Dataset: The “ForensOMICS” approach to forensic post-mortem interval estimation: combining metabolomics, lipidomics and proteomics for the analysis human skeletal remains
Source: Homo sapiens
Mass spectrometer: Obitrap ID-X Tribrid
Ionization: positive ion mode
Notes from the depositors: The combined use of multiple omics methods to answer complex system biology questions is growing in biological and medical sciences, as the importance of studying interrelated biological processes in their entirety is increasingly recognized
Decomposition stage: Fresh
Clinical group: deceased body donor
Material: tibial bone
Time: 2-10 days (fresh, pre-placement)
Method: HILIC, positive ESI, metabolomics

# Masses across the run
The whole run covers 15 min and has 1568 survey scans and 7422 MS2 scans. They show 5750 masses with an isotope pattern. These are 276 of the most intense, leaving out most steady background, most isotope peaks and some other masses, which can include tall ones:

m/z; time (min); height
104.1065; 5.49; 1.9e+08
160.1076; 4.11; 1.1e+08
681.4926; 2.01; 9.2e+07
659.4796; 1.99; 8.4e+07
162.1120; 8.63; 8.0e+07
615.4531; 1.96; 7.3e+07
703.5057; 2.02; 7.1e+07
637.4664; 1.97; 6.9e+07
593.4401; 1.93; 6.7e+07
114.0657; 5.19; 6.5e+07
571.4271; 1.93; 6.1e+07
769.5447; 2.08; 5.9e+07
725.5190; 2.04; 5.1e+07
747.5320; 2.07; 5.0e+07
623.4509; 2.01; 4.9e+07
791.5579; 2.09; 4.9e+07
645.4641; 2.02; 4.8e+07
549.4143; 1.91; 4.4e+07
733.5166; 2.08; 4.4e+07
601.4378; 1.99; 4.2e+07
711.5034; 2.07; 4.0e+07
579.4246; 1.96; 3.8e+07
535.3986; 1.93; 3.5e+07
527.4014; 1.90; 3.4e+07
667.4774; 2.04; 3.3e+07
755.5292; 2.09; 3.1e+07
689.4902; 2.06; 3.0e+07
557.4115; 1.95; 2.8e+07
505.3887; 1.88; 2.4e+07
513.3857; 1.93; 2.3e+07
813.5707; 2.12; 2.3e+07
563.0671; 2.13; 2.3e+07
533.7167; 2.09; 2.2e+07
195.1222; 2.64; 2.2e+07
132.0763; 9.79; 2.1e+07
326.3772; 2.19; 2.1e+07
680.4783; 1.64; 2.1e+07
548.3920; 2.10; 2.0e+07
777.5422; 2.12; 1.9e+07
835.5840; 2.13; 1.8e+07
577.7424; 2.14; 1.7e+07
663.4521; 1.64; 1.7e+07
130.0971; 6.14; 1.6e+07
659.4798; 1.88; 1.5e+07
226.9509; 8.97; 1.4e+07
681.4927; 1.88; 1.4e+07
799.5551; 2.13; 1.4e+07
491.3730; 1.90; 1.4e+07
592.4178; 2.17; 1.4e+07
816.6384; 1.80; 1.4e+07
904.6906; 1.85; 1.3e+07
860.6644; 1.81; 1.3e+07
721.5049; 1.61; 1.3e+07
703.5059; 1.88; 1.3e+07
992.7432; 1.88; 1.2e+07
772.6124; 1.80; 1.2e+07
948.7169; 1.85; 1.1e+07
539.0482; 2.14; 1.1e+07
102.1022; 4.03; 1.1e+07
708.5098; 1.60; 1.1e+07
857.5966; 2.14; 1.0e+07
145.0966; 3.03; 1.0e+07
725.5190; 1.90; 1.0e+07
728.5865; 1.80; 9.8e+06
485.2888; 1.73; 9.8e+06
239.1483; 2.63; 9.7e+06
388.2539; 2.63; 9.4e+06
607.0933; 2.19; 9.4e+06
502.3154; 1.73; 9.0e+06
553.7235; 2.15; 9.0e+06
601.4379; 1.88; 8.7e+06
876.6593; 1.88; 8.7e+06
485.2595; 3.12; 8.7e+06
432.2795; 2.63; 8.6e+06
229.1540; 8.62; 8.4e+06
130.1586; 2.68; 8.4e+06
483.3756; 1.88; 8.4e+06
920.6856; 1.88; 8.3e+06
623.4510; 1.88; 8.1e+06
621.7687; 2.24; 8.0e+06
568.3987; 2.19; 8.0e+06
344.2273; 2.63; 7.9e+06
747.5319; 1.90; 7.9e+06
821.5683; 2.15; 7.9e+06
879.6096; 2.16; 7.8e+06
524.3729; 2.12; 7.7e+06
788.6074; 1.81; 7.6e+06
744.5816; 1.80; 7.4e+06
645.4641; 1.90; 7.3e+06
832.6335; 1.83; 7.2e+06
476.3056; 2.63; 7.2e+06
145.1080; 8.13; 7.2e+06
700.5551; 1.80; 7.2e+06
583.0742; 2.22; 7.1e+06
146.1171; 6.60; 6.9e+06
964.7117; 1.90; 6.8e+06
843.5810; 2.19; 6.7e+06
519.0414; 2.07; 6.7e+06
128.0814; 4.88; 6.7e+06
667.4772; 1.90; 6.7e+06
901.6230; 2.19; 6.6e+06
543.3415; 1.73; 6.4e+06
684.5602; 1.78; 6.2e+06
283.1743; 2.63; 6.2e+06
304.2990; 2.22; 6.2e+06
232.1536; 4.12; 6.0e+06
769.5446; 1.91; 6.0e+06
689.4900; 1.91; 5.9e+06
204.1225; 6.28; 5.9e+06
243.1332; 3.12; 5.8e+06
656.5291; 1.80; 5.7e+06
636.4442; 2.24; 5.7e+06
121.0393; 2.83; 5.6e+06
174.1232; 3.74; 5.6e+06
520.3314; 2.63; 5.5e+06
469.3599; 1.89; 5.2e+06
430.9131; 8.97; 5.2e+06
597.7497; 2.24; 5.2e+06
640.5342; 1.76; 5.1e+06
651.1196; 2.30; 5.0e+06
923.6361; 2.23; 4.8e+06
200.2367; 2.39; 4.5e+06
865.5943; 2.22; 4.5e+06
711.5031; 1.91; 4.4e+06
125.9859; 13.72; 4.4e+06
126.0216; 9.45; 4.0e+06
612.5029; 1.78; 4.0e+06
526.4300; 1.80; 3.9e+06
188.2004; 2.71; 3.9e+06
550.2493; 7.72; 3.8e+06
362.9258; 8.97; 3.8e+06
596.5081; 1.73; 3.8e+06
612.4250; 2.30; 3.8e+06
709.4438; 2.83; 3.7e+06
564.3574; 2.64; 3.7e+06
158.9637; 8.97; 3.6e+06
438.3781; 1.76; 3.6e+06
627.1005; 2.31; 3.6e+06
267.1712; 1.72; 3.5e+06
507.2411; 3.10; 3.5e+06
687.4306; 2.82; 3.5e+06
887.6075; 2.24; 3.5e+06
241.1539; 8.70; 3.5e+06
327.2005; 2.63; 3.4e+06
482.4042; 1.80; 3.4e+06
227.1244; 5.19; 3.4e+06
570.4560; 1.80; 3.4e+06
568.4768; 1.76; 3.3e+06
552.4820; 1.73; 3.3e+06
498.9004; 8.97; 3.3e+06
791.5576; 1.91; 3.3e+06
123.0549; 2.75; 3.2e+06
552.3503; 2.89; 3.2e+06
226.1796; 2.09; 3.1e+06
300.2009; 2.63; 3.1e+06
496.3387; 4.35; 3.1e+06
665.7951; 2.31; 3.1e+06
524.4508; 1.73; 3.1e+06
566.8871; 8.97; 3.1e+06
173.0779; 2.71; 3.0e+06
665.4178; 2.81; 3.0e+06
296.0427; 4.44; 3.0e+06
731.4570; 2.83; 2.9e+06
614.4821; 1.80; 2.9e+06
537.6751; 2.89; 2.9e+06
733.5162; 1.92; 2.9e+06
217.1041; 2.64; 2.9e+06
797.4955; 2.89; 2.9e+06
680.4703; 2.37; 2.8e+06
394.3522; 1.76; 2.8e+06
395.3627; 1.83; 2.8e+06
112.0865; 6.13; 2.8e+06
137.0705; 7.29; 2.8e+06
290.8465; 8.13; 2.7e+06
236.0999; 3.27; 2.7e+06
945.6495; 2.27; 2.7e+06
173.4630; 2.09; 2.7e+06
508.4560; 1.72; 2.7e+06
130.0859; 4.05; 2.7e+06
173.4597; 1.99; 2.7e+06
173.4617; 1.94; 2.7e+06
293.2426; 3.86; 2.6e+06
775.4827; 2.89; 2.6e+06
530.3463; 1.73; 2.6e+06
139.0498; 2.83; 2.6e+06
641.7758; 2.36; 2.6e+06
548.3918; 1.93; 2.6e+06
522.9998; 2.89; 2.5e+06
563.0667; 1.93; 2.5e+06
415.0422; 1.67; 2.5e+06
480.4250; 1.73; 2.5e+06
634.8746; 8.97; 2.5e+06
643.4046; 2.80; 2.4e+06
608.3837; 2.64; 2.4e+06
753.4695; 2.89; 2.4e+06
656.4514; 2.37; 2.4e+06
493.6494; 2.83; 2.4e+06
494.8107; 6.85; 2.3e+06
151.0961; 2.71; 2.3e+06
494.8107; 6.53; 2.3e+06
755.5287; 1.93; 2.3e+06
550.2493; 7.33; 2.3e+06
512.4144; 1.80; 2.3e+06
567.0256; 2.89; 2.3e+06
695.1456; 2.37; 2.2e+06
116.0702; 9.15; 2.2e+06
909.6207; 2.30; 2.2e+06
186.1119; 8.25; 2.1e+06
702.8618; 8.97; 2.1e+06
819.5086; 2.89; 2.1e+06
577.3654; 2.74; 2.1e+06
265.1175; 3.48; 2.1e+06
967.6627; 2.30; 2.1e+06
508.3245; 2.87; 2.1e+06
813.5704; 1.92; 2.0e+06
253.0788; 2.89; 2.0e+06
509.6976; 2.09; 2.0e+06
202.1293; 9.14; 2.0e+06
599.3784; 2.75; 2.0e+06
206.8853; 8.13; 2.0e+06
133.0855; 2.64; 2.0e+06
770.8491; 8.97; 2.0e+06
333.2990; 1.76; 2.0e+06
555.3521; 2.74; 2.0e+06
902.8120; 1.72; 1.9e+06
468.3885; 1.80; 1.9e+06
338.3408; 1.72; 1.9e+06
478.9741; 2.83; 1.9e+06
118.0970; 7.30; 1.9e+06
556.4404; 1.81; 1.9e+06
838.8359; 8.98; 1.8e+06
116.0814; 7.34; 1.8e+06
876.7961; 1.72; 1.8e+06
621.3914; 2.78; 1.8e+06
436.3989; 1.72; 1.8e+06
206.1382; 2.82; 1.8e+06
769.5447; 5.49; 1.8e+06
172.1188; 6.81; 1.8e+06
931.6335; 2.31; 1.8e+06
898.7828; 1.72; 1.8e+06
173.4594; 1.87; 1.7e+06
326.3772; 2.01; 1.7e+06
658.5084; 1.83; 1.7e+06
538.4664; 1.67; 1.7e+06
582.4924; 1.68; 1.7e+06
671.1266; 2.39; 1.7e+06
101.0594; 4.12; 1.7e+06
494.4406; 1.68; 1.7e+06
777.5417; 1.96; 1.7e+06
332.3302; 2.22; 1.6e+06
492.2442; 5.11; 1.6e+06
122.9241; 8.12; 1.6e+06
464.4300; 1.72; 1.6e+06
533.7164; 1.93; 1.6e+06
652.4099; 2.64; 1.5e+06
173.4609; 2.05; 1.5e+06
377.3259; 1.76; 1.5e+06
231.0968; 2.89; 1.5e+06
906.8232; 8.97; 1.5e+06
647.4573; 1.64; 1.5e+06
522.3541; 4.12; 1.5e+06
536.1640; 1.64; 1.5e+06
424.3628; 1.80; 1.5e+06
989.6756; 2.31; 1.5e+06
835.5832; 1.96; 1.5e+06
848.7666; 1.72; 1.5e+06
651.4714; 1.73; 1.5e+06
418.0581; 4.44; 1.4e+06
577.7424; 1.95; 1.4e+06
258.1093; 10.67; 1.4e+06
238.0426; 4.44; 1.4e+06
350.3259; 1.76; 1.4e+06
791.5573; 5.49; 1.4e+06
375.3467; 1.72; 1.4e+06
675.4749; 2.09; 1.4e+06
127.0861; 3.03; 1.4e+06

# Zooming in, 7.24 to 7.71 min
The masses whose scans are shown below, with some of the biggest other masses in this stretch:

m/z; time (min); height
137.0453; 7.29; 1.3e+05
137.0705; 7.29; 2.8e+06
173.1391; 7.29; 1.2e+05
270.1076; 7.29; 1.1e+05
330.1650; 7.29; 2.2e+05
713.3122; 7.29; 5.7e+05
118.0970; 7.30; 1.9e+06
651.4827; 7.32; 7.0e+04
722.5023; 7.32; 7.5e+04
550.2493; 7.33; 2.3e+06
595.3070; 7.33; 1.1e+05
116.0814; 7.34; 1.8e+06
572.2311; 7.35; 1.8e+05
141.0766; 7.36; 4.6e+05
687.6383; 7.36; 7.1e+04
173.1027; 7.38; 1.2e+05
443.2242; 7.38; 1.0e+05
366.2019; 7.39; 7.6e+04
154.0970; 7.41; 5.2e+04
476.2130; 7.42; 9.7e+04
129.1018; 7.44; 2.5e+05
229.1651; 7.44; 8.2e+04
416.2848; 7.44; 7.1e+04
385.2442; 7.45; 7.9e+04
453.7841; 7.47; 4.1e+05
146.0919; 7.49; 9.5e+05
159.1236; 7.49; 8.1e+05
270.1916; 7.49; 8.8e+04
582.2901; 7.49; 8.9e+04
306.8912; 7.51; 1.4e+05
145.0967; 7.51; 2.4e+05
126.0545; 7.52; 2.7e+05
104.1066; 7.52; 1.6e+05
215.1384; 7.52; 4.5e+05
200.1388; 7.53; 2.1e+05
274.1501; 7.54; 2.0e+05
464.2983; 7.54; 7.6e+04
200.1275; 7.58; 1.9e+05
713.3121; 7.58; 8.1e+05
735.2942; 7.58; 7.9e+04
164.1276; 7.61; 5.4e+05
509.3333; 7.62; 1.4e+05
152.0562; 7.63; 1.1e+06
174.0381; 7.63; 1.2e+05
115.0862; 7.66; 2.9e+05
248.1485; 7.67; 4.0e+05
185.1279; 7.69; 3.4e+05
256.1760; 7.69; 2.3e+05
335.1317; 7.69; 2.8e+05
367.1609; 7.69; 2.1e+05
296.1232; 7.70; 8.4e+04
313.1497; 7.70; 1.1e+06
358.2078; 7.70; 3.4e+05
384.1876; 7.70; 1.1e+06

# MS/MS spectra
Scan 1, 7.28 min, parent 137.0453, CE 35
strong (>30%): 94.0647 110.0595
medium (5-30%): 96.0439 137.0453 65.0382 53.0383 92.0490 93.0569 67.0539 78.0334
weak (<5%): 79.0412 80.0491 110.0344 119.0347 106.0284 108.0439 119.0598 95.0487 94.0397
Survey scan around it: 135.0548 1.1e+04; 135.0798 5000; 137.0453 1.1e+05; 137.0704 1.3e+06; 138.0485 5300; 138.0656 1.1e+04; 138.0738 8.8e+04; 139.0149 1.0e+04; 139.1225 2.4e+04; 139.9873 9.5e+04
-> Ion C5H5N4O+, likely [M+H]+ of C5H4N4O; structure open. The spectrum may be mixed.

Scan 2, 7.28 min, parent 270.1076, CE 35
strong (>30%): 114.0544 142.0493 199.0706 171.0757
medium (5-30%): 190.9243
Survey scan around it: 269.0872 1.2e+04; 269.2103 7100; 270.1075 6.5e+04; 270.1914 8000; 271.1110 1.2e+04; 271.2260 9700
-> The ion is C11H16N3O5+.
Peak formulas, by exact mass:
- 114.0544 C5H8NO2+
- 142.0493 C6H8NO3+
- 171.0757 C7H11N2O3+
- 199.0706 C8H11N2O4+

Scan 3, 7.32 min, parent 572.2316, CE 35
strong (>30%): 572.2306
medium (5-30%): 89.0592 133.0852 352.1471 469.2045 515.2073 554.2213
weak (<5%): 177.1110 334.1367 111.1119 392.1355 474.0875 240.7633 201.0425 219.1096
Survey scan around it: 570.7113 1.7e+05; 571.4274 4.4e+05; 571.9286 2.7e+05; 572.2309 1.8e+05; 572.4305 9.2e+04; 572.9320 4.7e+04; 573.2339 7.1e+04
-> Ion C25H35N5NaO9+, likely [M+Na]+ of C25H35N5O9; structure open. A better scan would help confirm this. The spectrum may be mixed.
Peak formulas, by exact mass:
- 89.0592 C4H9O2+
- 133.0852 C6H13O3+
- 219.1096 C10H16N2NaO2+
- 334.1367 C14H21N3NaO5+
- 352.1471 C14H23N3NaO6+
- 515.2073 C23H32N4NaO8+
- 554.2213 C25H33N5NaO8+
- 572.2306 precursor

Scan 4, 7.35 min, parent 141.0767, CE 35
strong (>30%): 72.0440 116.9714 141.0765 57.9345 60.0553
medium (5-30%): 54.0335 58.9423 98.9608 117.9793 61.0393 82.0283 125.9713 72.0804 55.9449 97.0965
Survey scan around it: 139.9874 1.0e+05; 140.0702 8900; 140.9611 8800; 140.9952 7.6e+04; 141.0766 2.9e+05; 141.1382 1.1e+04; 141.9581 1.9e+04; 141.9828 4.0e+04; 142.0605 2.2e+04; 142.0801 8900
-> Ion formula probably C5H9N4O+.

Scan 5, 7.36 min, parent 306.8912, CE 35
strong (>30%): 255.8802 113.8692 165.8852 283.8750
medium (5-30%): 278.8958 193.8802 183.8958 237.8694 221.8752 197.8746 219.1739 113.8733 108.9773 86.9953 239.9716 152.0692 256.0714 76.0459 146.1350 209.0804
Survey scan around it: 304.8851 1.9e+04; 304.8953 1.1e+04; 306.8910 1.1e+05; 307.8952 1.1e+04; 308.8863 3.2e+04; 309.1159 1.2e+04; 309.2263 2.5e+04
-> Likely inorganic or metal-containing ion.

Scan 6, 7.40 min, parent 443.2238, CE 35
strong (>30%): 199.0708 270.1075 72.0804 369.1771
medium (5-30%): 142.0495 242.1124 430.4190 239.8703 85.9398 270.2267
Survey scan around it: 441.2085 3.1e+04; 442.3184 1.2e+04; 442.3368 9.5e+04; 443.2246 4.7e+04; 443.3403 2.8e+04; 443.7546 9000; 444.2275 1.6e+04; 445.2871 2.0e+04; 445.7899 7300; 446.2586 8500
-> Ion formula probably C18H31N6O7+. This ion alone may not settle the call.
Peak formulas, by exact mass:
- 72.0804 C4H10N+
- 142.0495 C6H8NO3+
- 242.1124 C10H16N3O4+
- 270.1075 C11H16N3O5+
- 270.2267 C13H28N5O+

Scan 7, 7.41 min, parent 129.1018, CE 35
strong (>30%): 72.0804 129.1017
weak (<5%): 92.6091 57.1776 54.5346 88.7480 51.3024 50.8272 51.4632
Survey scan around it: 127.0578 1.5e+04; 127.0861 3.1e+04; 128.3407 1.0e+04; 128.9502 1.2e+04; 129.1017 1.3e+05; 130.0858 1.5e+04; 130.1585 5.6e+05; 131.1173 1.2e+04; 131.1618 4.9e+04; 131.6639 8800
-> Ion C6H13N2O+, likely [M+H]+ of C6H12N2O; structure open. Class: Carboxylic acids and derivatives. A better scan would help confirm this.
Possible structures for C6H12N2O [M+H]+ (probability):
- 2-amino-1-pyrrolidin-1-ylethanone, NCC(=O)N1CCCC1: 0.29
- not listed: 0.71
Peak formulas, by exact mass:
- 72.0804 C4H10N+
- 129.1017 precursor

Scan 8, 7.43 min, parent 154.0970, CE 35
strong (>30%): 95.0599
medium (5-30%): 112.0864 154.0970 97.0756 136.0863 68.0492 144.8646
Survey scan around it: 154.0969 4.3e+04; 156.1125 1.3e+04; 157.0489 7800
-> Likely N-Acetylhistamine, CC(=O)NCCc1c[nH]cn1 (C7H11N3O, [M+H]+).
Possible structures for C7H11N3O [M+H]+ (probability):
- N-Acetylhistamine, CC(=O)NCCc1c[nH]cn1: 0.86
- not listed: 0.14
Peak formulas, by exact mass:
- 68.0492 C4H6N+
- 95.0599 C5H7N2+
- 97.0756 C5H9N2+
- 112.0864 C5H10N3+
- 136.0863 C7H10N3+
- 154.0970 precursor

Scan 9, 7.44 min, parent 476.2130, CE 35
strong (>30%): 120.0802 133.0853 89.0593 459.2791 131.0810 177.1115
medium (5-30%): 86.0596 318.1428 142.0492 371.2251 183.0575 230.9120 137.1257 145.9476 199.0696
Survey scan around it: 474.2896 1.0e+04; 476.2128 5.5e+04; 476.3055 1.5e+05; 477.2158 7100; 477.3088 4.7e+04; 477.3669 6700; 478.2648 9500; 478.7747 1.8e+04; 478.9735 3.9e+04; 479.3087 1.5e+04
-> Ion formula probably C22H30N5O7+. The spectrum may be mixed.
Peak formulas, by exact mass:
- 86.0596 C4H8NO+
- 89.0593 C4H9O2+
- 120.0802 C8H10N+
- 131.0810 C5H11N2O2+
- 133.0853 C6H13O3+
- 142.0492 C6H8NO3+
- 177.1115 C8H17O4+
- 199.0696 C8H11N2O4+
- 318.1428 C16H20N3O4+

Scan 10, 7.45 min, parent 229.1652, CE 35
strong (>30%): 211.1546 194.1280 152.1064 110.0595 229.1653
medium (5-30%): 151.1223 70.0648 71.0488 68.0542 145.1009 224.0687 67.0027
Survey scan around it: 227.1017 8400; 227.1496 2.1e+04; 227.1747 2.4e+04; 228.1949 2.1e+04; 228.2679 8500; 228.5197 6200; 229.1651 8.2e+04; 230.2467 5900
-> The ion is C10H21N4O2+.
Peak formulas, by exact mass:
- 70.0648 C4H8N+
- 71.0488 C4H7O+
- 110.0595 C6H8NO+
- 151.1223 C9H15N2+
- 152.1064 C9H14NO+
- 194.1280 C10H16N3O+
- 211.1546 C10H19N4O+
- 229.1653 precursor

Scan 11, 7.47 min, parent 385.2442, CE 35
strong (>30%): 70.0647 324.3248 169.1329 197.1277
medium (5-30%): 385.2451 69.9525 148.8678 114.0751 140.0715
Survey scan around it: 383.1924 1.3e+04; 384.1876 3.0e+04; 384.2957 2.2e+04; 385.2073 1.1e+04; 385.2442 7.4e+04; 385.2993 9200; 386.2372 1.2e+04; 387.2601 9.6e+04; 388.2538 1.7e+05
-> Ion formula probably C18H33N4O5+.
Peak formulas, by exact mass:
- 70.0647 C4H8N+
- 169.1329 C9H17N2O+
- 197.1277 C10H17N2O2+
- 385.2451 precursor

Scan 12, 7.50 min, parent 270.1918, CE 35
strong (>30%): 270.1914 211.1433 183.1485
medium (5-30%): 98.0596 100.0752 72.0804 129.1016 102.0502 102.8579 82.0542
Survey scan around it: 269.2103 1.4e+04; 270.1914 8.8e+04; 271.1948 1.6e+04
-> Ion C12H24N5O2+, likely [M+H]+ of C12H23N5O2; structure open. Class: Carboxylic acids and derivatives.
Possible structures for C12H23N5O2 [M+H]+ (probability):
- cyclo(L-Leu-Arg), CC(C)CC1NC(=O)C(CCCNC(=N)N)NC1=O: 0.12
- CC(C)C1NC(=O)C(CCCNC(=N)N)N(C)C1=O (in silico): 0.04
- not listed: 0.84
Peak formulas, by exact mass:
- 72.0804 C4H10N+
- 98.0596 C5H8NO+
- 100.0752 C5H10NO+
- 129.1016 C6H13N2O+
- 183.1485 C10H19N2O+
- 211.1433 C11H19N2O2+
- 270.1914 precursor

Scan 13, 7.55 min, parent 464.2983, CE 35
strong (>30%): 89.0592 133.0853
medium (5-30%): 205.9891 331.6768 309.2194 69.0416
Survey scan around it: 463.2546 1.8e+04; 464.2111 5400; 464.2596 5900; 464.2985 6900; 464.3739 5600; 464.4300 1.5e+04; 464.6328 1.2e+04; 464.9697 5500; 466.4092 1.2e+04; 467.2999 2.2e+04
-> The ion is C26H42NO6+. A better scan would help confirm this. The spectrum may be mixed.

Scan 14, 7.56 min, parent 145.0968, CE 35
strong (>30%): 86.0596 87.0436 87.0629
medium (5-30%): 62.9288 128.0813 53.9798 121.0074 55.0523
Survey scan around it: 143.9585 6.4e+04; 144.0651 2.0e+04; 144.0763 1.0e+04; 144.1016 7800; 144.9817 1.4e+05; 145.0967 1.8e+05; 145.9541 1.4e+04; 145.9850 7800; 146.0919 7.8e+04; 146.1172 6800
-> Ion C6H13N2O2+, likely [M+H]+ of C6H12N2O2; structure open. Class: Carboxylic acids and derivatives.
Possible structures for C6H12N2O2 [M+H]+ (probability):
- CC(N)=NCCCC(=O)O (in silico): 0.22
- not listed: 0.78
Peak formulas, by exact mass:
- 86.0596 C4H8NO+
- 87.0436 C4H7O2+

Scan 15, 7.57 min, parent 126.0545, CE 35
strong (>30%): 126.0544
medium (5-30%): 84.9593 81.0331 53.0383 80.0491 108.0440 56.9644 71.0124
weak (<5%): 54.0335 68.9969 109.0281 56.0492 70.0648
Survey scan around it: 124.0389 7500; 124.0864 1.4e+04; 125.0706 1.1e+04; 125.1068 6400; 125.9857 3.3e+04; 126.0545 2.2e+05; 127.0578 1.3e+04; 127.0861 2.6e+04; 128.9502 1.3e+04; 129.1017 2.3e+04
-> Ion C6H8NO2+, likely [M+H]+ of C6H7NO2; structure open.
Possible structures for C6H7NO2 [M+H]+ (probability):
- 2-methyl-4H-1,4-oxazepin-5-one, CC1=CNC(=O)C=CO1: 0.05
- 5-hydroxy-2-methyl-3H-pyridin-4-one, CC1=NC=C(O)C(=O)C1: 0.04
- 5-hydroxy-6-methyl-3H-pyridin-4-one, CC1=C(O)C(=O)CC=N1: 0.03
- not listed: 0.88
Peak formulas, by exact mass:
- 53.0383 C4H5+
- 54.0335 C3H4N+
- 56.0492 C3H6N+
- 68.9969 C3HO2+
- 70.0648 C4H8N+
- 71.0124 C3H3O2+
- 80.0491 C5H6N+
- 81.0331 C5H5O+
- 108.0440 C6H6NO+
- 109.0281 C6H5O2+
- 126.0544 precursor

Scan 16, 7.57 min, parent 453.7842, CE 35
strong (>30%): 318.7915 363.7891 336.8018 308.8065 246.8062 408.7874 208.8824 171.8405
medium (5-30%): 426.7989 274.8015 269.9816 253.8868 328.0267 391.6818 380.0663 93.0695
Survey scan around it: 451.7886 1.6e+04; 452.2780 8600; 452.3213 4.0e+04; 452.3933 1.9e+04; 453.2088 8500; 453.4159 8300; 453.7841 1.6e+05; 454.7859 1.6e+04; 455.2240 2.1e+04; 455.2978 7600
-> Likely inorganic or metal-containing ion.

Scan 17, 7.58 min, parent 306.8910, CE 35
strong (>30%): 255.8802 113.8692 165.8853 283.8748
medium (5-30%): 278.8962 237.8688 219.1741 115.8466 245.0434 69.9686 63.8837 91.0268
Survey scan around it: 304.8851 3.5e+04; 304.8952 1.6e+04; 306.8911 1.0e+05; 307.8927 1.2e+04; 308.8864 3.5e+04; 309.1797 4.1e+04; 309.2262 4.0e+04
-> Likely inorganic or metal-containing ion.

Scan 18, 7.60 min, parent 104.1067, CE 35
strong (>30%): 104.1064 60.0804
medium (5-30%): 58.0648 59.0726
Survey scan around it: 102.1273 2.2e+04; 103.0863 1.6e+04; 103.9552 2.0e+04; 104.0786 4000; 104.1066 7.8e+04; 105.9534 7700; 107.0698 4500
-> [M]+ of C5H14NO; best candidate, uncertain: Choline, C[N+](C)(C)CCO. Class: Organonitrogen compounds.
Possible structures for C5H14NO [M]+ (probability):
- Choline, C[N+](C)(C)CCO: 0.58
- not listed: 0.42
Peak formulas, by exact mass:
- 58.0648 C3H8N+
- 60.0804 C3H10N+
- 104.1064 precursor

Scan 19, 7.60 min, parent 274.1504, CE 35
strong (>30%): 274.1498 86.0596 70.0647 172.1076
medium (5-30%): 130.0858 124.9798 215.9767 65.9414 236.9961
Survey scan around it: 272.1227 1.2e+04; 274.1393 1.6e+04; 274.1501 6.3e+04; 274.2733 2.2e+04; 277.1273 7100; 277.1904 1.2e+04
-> Ion formula probably C10H20N5O4+.
Peak formulas, by exact mass:
- 70.0647 C4H8N+
- 86.0596 C4H8NO+
- 130.0858 C6H12NO2+
- 172.1076 C7H14N3O2+
- 274.1498 precursor

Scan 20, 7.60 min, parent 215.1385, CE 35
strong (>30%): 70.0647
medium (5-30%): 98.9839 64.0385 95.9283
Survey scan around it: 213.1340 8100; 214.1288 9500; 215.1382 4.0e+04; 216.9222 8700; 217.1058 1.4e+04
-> Ion C10H19N2O3+, likely [M+H]+ of C10H18N2O3; structure open. Class: Carboxylic acids and derivatives.
Possible structures for C10H18N2O3 [M+H]+ (probability):
- H-Pro-Val-OH, CC(C)C(NC(=O)C1CCCN1)C(=O)O: 0.14
- not listed: 0.86
Peak formulas, by exact mass:
- 64.0385 CH6NO2+
- 70.0647 C4H8N+

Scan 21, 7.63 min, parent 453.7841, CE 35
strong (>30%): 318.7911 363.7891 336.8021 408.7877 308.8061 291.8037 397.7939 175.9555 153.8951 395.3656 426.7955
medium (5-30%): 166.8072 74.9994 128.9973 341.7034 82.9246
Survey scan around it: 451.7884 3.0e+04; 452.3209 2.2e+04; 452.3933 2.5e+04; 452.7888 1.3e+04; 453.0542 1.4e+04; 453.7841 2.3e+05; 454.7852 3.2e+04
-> Likely inorganic or metal-containing ion.

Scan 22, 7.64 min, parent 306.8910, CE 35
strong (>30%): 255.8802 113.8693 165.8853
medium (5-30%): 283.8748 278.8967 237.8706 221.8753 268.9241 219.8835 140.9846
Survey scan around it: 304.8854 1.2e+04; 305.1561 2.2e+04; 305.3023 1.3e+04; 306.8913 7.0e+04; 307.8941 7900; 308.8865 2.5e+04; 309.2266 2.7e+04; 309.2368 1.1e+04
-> Likely inorganic or metal-containing ion.

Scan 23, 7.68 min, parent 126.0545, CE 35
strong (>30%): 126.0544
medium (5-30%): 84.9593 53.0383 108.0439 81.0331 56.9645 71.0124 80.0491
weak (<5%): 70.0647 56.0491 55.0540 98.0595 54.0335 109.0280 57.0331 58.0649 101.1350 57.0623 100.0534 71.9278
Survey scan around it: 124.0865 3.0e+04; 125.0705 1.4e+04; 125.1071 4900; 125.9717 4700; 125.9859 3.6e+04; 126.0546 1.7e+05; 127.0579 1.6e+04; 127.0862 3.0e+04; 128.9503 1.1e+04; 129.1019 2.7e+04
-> Ion C6H8NO2+, likely [M+H]+ of C6H7NO2; structure open.
Possible structures for C6H7NO2 [M+H]+ (probability):
- 7-methyl-4H-1,4-oxazepin-5-one, CC1=CC(=O)NC=CO1: 0.09
- 2-methyl-4H-1,4-oxazepin-5-one, CC1=CNC(=O)C=CO1: 0.06
- Cc1occc(=O)c1N (in silico): 0.04
- 2-methyl-1,4-oxazepin-6-ol, CC1=CN=CC(O)=CO1: 0.03
- Cc1c(N)occc1=O (in silico): 0.03
- not listed: 0.75
Peak formulas, by exact mass:
- 53.0383 C4H5+
- 54.0335 C3H4N+
- 55.0540 C4H7+
- 56.0491 C3H6N+
- 57.0331 C3H5O+
- 70.0647 C4H8N+
- 71.0124 C3H3O2+
- 80.0491 C5H6N+
- 81.0331 C5H5O+
- 98.0595 C5H8NO+
- 108.0439 C6H6NO+
- 109.0280 C6H5O2+
- 126.0544 precursor

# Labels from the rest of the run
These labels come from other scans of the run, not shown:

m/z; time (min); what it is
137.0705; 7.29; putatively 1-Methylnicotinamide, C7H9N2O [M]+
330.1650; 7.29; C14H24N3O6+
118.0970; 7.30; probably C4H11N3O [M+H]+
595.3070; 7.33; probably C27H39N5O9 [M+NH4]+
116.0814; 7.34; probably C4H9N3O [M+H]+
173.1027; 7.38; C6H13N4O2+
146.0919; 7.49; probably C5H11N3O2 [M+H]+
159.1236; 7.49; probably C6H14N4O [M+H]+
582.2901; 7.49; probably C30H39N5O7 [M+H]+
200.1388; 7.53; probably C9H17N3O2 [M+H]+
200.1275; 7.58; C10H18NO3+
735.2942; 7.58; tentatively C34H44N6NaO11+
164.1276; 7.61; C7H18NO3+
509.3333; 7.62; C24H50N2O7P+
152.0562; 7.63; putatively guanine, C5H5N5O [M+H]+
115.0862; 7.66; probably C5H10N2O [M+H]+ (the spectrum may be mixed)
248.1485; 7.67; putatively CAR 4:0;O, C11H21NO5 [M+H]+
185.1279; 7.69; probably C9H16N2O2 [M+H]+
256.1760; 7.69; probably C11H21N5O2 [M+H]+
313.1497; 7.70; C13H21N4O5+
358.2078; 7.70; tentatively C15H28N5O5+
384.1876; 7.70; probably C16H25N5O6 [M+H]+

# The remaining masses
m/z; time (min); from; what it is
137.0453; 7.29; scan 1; probably C5H4N4O [M+H]+ (the spectrum may be mixed)
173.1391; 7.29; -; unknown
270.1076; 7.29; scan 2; C11H16N3O5+
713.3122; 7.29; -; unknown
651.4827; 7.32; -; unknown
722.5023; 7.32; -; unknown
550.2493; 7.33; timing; probably [M+H]+ of the molecule that gives 572.2311 (C25H35N5O9)
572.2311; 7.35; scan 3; probably C25H35N5O9 [M+Na]+ (the spectrum may be mixed)
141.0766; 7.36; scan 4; tentatively C5H9N4O+
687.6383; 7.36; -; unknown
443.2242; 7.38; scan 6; tentatively C18H31N6O7+
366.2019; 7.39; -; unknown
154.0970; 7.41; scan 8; likely N-Acetylhistamine, C7H11N3O [M+H]+
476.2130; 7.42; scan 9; tentatively C22H30N5O7+ (the spectrum may be mixed)
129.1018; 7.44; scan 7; probably C6H12N2O [M+H]+
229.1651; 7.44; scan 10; C10H21N4O2+
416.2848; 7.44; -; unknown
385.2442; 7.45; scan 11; tentatively C18H33N4O5+
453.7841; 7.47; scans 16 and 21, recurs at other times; probably an inorganic or metal-containing ion (perhaps background, or a peak's tail)
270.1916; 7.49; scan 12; probably C12H23N5O2 [M+H]+
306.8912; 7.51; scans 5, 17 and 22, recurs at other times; probably an inorganic or metal-containing ion (perhaps background, or a peak's tail)
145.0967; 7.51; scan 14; probably C6H12N2O2 [M+H]+
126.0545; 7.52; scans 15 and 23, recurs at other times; probably C6H7NO2 [M+H]+ (perhaps background, or a peak's tail)
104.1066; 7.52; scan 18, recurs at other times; tentatively Choline, C5H14NO [M]+ (perhaps background, or a peak's tail)
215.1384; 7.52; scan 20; probably C10H18N2O3 [M+H]+
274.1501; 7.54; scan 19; tentatively C10H20N5O4+
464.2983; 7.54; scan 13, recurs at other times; probably C26H42NO6+ (the spectrum may be mixed) (perhaps background, or a peak's tail)
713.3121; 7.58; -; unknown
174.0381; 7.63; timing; probably [M+Na]+ of the molecule that gives 152.0562 (putatively guanine)
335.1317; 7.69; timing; probably [M+Na]+ of the molecule that gives 313.1497 (C13H20N4O5)
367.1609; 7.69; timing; probably [M+H-NH3]+ of the molecule that gives 384.1876 (C16H25N5O6)
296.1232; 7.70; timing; probably [M+H-NH3]+ of the molecule that gives 313.1497 (C13H20N4O5)

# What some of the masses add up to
- At 7.35 min, 2 masses probably come from one molecule, C25H35N5O9: 572.2311 [M+Na]+ and 550.2493 [M+H]+.
- At 7.63 min, 2 masses probably come from one molecule, putatively guanine (C5H5N5O): 152.0562 [M+H]+ and 174.0381 [M+Na]+.
- At 7.70 min, 2 masses probably come from one molecule, C16H25N5O6: 384.1876 [M+H]+ and 367.1609 [M+H-NH3]+.
- At 7.70 min, 3 masses probably come from one molecule, C13H20N4O5: 313.1497 [M+H]+, 335.1317 [M+Na]+ and 296.1232 [M+H-NH3]+.